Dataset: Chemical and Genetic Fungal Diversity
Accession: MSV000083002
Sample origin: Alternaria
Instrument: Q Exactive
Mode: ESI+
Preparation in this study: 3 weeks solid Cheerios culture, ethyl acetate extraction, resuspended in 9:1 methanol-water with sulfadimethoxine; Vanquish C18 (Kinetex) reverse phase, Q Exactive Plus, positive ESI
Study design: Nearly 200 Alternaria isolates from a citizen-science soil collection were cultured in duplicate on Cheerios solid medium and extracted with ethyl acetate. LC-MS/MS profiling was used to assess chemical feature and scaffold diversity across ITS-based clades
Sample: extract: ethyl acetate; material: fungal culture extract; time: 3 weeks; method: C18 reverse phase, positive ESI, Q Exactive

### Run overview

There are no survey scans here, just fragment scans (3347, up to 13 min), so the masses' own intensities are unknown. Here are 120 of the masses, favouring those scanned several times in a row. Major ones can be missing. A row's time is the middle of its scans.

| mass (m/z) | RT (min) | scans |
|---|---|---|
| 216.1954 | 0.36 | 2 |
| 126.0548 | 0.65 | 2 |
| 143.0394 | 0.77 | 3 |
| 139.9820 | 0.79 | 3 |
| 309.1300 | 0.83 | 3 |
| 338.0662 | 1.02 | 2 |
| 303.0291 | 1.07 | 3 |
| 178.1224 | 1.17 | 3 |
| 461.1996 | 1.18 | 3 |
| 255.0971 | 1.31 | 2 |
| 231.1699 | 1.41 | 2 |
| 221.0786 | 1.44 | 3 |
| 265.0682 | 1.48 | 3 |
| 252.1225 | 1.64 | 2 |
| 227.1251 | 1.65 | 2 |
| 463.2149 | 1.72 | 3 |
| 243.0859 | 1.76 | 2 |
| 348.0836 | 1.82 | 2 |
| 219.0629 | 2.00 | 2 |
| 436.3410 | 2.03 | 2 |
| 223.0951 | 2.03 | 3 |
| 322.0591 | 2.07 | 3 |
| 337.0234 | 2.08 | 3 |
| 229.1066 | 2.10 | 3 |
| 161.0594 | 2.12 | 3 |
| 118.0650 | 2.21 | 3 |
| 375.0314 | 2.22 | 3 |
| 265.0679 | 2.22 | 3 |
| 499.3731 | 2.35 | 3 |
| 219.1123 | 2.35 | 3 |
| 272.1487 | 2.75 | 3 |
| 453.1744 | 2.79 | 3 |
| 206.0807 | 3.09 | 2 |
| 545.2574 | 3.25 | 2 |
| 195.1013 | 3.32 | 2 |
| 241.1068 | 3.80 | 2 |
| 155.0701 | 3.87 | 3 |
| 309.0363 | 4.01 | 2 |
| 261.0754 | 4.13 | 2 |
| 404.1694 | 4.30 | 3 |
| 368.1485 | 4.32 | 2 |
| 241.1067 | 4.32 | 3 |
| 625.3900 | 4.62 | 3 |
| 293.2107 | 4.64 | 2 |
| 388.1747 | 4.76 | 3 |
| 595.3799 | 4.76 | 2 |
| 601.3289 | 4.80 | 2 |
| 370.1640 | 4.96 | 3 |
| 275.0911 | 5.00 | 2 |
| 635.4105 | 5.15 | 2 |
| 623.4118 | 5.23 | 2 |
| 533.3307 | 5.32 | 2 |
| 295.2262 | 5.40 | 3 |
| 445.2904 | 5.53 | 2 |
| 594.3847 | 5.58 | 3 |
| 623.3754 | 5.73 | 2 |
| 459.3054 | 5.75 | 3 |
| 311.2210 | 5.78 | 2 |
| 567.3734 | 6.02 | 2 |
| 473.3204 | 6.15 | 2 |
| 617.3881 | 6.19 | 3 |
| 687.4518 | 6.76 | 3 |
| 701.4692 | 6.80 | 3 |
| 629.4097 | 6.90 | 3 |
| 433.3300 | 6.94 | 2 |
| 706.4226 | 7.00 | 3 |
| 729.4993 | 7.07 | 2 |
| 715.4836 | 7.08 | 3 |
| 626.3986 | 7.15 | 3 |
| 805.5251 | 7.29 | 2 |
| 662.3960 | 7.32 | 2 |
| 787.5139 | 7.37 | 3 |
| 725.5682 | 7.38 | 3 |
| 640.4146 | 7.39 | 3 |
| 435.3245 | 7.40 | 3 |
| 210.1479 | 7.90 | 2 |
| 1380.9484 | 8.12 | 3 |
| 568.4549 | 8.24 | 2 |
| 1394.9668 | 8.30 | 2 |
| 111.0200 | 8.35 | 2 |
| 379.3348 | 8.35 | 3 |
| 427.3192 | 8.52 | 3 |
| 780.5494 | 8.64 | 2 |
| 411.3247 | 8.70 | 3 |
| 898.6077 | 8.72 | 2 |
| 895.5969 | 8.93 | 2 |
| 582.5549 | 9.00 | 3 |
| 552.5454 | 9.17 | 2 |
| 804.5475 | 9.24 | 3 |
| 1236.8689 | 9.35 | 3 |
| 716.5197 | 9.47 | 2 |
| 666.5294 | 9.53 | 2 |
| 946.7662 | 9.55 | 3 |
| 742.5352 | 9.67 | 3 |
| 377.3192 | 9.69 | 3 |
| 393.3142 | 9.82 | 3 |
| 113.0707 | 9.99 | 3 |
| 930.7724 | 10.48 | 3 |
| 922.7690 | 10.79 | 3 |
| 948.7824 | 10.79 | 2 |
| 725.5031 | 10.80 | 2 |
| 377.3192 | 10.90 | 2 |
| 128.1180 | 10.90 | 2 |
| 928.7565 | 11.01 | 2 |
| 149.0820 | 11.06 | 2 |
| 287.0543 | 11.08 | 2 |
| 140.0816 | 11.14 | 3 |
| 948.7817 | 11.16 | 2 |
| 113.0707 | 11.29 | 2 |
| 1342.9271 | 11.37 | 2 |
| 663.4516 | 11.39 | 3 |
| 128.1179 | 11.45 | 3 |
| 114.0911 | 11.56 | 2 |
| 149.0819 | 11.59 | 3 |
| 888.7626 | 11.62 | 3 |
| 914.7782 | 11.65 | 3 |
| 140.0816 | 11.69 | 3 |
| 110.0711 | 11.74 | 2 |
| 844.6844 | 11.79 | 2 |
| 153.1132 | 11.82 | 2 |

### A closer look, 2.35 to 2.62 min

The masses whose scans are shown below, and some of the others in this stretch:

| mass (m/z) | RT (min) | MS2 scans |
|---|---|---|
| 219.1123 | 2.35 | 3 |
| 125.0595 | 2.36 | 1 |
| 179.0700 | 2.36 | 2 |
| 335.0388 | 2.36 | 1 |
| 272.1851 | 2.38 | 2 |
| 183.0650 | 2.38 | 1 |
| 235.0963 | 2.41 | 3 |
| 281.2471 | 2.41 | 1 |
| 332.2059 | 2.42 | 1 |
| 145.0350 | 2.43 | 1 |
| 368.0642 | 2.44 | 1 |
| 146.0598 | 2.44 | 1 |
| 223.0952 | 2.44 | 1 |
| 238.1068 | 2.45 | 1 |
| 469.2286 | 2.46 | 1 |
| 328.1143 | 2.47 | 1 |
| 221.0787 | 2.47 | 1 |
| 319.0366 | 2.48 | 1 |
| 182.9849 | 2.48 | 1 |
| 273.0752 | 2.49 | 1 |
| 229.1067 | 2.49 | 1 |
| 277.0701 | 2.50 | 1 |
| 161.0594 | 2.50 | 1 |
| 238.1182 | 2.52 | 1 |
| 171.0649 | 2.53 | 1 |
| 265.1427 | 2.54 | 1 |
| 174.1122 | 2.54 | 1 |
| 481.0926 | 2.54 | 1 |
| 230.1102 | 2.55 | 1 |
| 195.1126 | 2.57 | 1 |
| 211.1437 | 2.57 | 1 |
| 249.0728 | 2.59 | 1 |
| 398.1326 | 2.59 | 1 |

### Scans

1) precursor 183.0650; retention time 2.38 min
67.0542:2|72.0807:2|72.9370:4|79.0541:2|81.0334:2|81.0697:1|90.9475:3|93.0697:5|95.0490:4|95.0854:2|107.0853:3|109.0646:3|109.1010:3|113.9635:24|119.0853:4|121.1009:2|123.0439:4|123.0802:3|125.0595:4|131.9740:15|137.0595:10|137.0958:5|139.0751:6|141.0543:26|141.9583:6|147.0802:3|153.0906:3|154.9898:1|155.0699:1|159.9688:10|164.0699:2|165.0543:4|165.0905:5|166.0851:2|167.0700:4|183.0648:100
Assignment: Likely formula C9H10O4 ([M+H]+, ion C9H11O4+).

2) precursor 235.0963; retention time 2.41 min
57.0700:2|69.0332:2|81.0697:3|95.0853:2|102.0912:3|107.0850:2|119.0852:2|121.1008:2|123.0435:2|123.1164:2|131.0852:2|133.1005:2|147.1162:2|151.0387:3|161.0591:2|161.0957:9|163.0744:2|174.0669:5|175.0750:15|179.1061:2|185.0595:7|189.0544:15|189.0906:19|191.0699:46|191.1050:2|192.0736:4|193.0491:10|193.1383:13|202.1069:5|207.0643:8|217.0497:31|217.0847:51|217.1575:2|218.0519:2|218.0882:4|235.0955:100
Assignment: Composition C13H15O4+; not identified further.
Peak assignments:
- 235.0955 C13H15O4+ precursor
- 217.0847 C13H13O3+ (H2O lost)
- 207.0643 C11H11O4+ (C2H4 lost)
- 193.0491 C10H9O4+ (C3H6 lost)
- 191.0699 C11H11O3+ (C2H4O lost)
- 189.0906 C12H13O2+ (CH2O2 lost)
- 189.0544 C11H9O3+ (C2H6O lost)
- 185.0595 C12H9O2+
- 179.1061 C11H15O2+ (C2O2 lost)
- 175.0750 C11H11O2+ (C2H4O2 lost)
- 163.0744 C10H11O2+ (C3H4O2 lost)
- 161.0957 C11H13O+ (C2H2O3 lost)
- 161.0591 C10H9O2+ (C3H6O2 lost)
- 151.0387 C8H7O3+ (C5H8O lost)
- 147.1162 C11H15+ (C2O4 lost)
- 95.0853 C7H11+ (C6H4O4 lost)
- 81.0697 C6H9+ (C7H6O4 lost)
- 69.0332 C4H5O+ (C9H10O3 lost)

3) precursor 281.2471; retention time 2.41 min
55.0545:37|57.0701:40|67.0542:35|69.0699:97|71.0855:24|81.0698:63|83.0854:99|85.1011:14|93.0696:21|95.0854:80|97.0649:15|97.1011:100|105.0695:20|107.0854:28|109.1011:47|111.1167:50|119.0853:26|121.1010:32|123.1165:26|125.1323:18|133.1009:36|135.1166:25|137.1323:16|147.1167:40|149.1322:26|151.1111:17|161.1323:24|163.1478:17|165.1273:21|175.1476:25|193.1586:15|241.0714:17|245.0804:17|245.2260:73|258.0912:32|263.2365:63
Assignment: Composition C18H33O2+; not identified further. Likely class: Fatty Acyls.
Peak assignments:
- 263.2365 C18H31O+ (H2O lost)
- 245.2260 C18H29+ (2 H2O lost)
- 193.1586 C13H21O+ (C5H12O lost)
- 165.1273 C11H17O+ (C7H16O lost)
- 163.1478 C12H19+ (C6H14O2 lost)
- 151.1111 C10H15O+ (C8H18O lost)
- 149.1322 C11H17+ (C7H16O2 lost)
- 147.1167 C11H15+
- 137.1323 C10H17+ (C8H16O2 lost)
- 135.1166 C10H15+ (C8H18O2 lost)
- 133.1009 C10H13+
- 125.1323 C9H17+ (C9H16O2 lost)
- 123.1165 C9H15+ (C9H18O2 lost)
- 121.1010 C9H13+ (C9H20O2 lost)
- 119.0853 C9H11+
- 111.1167 C8H15+ (C10H18O2 lost)
- 109.1011 C8H13+ (C10H20O2 lost)
- 107.0854 C8H11+ (C10H22O2 lost)
- 105.0695 C8H9+
- 97.1011 C7H13+ (C11H20O2 lost)
- 97.0649 C6H9O+ (C12H24O lost)
- 95.0854 C7H11+ (C11H22O2 lost)
- 93.0696 C7H9+ (C11H24O2 lost)
- 85.1011 C6H13+ (C12H20O2 lost)
- 83.0854 C6H11+ (C12H22O2 lost)
- 81.0698 C6H9+
- 71.0855 C5H11+
- 69.0699 C5H9+
- 67.0542 C5H7+
- 57.0701 C4H9+
- 55.0545 C4H7+

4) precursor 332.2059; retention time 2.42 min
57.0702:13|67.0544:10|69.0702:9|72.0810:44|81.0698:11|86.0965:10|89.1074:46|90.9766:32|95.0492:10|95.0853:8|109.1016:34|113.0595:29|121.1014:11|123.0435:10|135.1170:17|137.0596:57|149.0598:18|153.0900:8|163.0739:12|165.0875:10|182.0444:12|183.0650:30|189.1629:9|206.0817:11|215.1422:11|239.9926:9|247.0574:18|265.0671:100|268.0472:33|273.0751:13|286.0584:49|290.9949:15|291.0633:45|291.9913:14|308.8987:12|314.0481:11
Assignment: Ion formula probably C16H30NO6+. This scan alone may not settle the call.

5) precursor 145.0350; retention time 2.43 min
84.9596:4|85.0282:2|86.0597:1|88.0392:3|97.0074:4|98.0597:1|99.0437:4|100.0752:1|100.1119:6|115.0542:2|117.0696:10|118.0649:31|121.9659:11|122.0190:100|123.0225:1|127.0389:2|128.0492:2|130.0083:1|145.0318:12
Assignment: No formula scored well. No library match.

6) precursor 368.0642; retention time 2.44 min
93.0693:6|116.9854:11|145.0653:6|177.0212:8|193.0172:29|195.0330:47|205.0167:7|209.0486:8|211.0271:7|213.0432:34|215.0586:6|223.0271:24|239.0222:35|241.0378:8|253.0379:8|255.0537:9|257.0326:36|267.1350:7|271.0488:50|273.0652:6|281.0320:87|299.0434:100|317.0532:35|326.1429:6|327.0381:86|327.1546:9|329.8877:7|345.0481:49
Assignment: Mass differences fit C5H7NO3 to 239.0222. By mass alone: 93.0693 C7H9+. No formula scored well. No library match.

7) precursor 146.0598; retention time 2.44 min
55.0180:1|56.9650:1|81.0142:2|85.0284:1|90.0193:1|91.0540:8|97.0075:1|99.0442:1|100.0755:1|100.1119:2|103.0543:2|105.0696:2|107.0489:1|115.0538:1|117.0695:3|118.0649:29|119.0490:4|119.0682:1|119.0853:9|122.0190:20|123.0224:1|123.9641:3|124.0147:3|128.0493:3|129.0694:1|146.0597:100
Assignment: Ion formula probably C9H8NO+.
Peak assignments:
- 146.0597 C9H8NO+ precursor
- 128.0493 C9H6N+ (H2O lost)
- 119.0490 C8H7O+ (HCN lost)
- 118.0649 C8H8N+ (CO lost)
- 103.0543 C8H7+ (HNCO lost)
- 91.0540 C7H7+ (C2HNO lost)
- 55.0180 C3H3O+ (C6H5N lost)

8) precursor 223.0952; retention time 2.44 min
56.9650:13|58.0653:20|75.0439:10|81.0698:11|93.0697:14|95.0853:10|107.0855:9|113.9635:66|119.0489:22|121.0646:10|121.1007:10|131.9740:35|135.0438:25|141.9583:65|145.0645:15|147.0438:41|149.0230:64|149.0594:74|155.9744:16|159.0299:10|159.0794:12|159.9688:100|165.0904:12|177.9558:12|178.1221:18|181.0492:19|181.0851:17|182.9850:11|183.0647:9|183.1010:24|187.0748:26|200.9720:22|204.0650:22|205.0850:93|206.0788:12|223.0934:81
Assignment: Mass differences fit H2O to 205.0850, 2 H2O to 187.0748, C2H2O to 181.0851, C3H6 to 181.0492. By mass alone: 121.1007 C9H13+, 121.0646 C8H9O+, 107.0855 C8H11+, 95.0853 C7H11+, 93.0697 C7H9+, 81.0698 C6H9+, 75.0439 C3H7O2+, 58.0653 C3H8N+. No formula scored well. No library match.

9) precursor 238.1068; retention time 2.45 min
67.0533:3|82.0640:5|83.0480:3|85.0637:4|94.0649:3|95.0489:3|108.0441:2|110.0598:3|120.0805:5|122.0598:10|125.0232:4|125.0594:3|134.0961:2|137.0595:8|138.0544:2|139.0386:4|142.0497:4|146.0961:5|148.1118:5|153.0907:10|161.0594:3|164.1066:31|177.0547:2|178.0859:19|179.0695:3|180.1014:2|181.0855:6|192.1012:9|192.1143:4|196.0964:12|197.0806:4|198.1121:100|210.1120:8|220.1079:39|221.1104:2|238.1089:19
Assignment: Composition C12H16NO4+; not identified further.
Peak assignments:
- 238.1089 C12H16NO4+ precursor
- 210.1120 C11H16NO3+ (CO lost)
- 196.0964 C10H14NO3+ (C2H2O lost)
- 192.1012 C11H14NO2+ (CH2O2 lost)
- 181.0855 C10H13O3+ (C2H3NO lost)
- 178.0859 C10H12NO2+ (C2H4O2 lost)
- 164.1066 C10H14NO+ (C2H2O3 lost)
- 153.0907 C9H13O2+ (C3H3NO2 lost)
- 148.1118 C10H14N+ (C2H2O4 lost)
- 146.0961 C10H12N+ (C2H4O4 lost)
- 142.0497 C6H8NO3+ (C6H8O lost)
- 137.0595 C8H9O2+ (C4H7NO2 lost)
- 125.0232 C6H5O3+ (C6H11NO lost)
- 122.0598 C7H8NO+ (C5H8O3 lost)
- 120.0805 C8H10N+ (C4H6O4 lost)
- 82.0640 C5H8N+ (C7H8O4 lost)

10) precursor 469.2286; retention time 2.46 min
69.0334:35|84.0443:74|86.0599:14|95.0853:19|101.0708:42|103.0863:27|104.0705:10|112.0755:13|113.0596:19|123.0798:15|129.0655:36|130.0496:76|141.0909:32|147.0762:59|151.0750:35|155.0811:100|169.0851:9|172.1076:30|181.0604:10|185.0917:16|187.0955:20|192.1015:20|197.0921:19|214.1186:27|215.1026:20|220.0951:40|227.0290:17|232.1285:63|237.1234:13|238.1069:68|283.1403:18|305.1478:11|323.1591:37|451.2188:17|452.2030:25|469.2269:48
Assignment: Likely formula C21H32N4O8 ([M+H]+, ion C21H33N4O8+).
Peak assignments:
- 469.2269 C21H33N4O8+ precursor
- 452.2030 C21H30N3O8+ (NH3 lost)
- 451.2188 C21H31N4O7+ (H2O lost)
- 323.1591 C16H23N2O5+ (C5H10N2O3 lost)
- 305.1478 C16H21N2O4+ (C5H12N2O4 lost)
- 283.1403 C12H19N4O4+ (C9H14O4 lost)
- 238.1069 C12H16NO4+
- 237.1234 C12H17N2O3+
- 232.1285 C9H18N3O4+
- 227.0290 C8H7N2O6+
- 220.0951 C10H12N4O2+•
- 215.1026 C9H15N2O4+
- 214.1186 C9H16N3O3+
- 197.0921 C9H13N2O3+
- 192.1015 C11H14NO2+
- 187.0955 C9H15O4+
- 185.0917 C8H13N2O3+
- 181.0604 C8H9N2O3+
- 172.1076 C7H14N3O2+
- 169.0851 C9H13O3+
- 155.0811 C7H11N2O2+
- 151.0750 C9H11O2+
- 147.0762 C5H11N2O3+
- 141.0909 C8H13O2+
- 130.0496 C5H8NO3+
- 129.0655 C5H9N2O2+
- 123.0798 C8H11O+
- 113.0596 C6H9O2+
- 112.0755 C6H10NO+
- 104.0705 C4H10NO2+
- 103.0863 C4H11N2O+
- 101.0708 C4H9N2O+
- 95.0853 C7H11+
- 86.0599 C4H8NO+
- 84.0443 C4H6NO+
- 69.0334 C4H5O+

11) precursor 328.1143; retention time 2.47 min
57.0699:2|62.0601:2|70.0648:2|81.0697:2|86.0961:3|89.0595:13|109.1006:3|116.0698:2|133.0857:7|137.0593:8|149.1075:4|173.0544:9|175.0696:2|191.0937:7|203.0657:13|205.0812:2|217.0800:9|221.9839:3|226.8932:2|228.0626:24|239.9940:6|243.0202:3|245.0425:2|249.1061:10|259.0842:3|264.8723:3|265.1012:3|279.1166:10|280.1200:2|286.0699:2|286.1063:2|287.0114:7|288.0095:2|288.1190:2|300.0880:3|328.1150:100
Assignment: Ion formula probably C16H19NNaO5+. This scan alone may not settle the call.

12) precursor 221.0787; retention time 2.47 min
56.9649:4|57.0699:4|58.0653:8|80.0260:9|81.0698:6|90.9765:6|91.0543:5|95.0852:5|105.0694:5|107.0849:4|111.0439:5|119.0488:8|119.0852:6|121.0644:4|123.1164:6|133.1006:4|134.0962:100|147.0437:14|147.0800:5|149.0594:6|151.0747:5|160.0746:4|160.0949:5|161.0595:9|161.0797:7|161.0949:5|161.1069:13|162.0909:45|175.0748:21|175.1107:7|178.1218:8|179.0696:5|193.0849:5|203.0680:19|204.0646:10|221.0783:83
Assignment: Composition C10H14NaO4+; not identified further. This scan alone may not settle the call. Much of the strong signal is not assigned to this ion.

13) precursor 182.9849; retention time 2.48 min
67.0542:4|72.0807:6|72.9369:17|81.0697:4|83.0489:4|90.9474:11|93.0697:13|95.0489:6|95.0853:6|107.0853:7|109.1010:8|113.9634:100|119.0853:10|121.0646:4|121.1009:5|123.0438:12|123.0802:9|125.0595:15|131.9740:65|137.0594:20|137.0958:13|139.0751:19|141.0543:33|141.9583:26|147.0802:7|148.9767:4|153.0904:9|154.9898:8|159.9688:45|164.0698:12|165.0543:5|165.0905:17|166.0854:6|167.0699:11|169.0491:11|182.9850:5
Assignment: Probably not a sample metabolite as such: iron adduct ion, FeC5H7N2O2+. This scan alone may not settle the call.

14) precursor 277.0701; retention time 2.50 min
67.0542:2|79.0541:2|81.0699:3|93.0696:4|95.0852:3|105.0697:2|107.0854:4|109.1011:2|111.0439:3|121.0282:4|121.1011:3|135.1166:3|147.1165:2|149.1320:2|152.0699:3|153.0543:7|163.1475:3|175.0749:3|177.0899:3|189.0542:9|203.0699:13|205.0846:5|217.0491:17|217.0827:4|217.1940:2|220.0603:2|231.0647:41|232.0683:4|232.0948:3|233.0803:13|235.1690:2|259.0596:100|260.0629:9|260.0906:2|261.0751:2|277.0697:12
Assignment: Likely formula C14H12O6 ([M+H]+, ion C14H13O6+).
Peak assignments:
- 277.0697 C14H13O6+ precursor
- 259.0596 C14H11O5+ (H2O lost)
- 233.0803 C13H13O4+ (CO2 lost)
- 231.0647 C13H11O4+ (CH2O2 lost)
- 217.0491 C12H9O4+ (C2H4O2 lost)
- 205.0846 C12H13O3+ (C2O3 lost)
- 203.0699 C12H11O3+ (C2H2O3 lost)
- 189.0542 C11H9O3+ (C3H4O3 lost)
- 153.0543 C8H9O3+ (C6H4O3 lost)
- 121.0282 C7H5O2+ (C7H8O4 lost)

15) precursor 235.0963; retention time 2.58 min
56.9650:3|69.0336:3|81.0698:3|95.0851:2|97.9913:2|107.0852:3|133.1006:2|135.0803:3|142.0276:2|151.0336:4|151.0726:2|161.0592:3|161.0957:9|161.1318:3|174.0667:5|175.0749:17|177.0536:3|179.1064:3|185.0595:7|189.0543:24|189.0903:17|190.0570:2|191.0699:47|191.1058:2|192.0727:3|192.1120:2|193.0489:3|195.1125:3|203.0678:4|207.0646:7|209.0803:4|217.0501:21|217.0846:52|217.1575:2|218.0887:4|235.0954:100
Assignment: Likely formula C13H14O4 ([M+H]+, ion C13H15O4+).
Peak assignments:
- 235.0954 C13H15O4+ precursor
- 217.0846 C13H13O3+ (H2O lost)
- 209.0803 C11H13O4+ (C2H2 lost)
- 207.0646 C11H11O4+ (C2H4 lost)
- 193.0489 C10H9O4+ (C3H6 lost)
- 191.1058 C12H15O2+ (CO2 lost)
- 191.0699 C11H11O3+ (C2H4O lost)
- 189.0903 C12H13O2+ (CH2O2 lost)
- 189.0543 C11H9O3+ (C2H6O lost)
- 185.0595 C12H9O2+
- 179.1064 C11H15O2+ (C2O2 lost)
- 177.0536 C10H9O3+ (C3H6O lost)
- 175.0749 C11H11O2+ (C2H4O2 lost)
- 161.0957 C11H13O+ (C2H2O3 lost)
- 161.0592 C10H9O2+ (C3H6O2 lost)
- 135.0803 C9H11O+ (C4H4O3 lost)
- 107.0852 C8H11+ (C5H4O4 lost)
- 95.0851 C7H11+ (C6H4O4 lost)
- 81.0698 C6H9+ (C7H6O4 lost)
- 69.0336 C4H5O+ (C9H10O3 lost)

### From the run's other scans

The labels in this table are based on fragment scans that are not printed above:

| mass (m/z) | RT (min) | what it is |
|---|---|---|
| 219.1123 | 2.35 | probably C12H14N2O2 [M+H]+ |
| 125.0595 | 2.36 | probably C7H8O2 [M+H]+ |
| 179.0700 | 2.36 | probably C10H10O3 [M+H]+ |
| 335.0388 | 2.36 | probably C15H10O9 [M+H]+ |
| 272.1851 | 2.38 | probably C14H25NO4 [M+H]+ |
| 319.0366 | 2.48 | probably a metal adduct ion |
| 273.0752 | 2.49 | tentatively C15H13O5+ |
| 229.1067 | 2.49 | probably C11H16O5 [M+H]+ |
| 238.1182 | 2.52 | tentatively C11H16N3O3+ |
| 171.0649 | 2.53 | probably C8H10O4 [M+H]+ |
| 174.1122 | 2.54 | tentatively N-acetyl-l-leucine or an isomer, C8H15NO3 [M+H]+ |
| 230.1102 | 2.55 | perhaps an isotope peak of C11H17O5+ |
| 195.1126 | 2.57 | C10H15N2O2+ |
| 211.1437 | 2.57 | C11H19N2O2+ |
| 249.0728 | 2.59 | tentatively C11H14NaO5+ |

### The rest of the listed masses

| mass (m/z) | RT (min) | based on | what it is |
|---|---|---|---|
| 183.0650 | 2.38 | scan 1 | probably C9H10O4 [M+H]+ |
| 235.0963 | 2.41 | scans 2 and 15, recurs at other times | probably C13H14O4 [M+H]+ (perhaps background, or a peak's tail) |
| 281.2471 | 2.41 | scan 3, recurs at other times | C18H33O2+ (perhaps background, or a peak's tail) |
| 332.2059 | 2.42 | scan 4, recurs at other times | tentatively C16H30NO6+ (perhaps background, or a peak's tail) |
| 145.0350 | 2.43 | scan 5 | unlabelled |
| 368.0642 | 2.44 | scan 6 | unlabelled |
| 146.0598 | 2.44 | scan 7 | tentatively C9H8NO+ |
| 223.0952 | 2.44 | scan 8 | unlabelled |
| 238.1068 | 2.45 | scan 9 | C12H16NO4+ |
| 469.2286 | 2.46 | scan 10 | probably C21H32N4O8 [M+H]+ |
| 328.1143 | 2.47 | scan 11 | tentatively C16H19NNaO5+ |
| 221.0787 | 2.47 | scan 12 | probably C10H14NaO4+ (the spectrum may be mixed) |
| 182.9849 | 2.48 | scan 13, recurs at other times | probably an iron adduct ion (perhaps background, or a peak's tail) |
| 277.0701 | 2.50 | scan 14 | probably C14H12O6 [M+H]+ |
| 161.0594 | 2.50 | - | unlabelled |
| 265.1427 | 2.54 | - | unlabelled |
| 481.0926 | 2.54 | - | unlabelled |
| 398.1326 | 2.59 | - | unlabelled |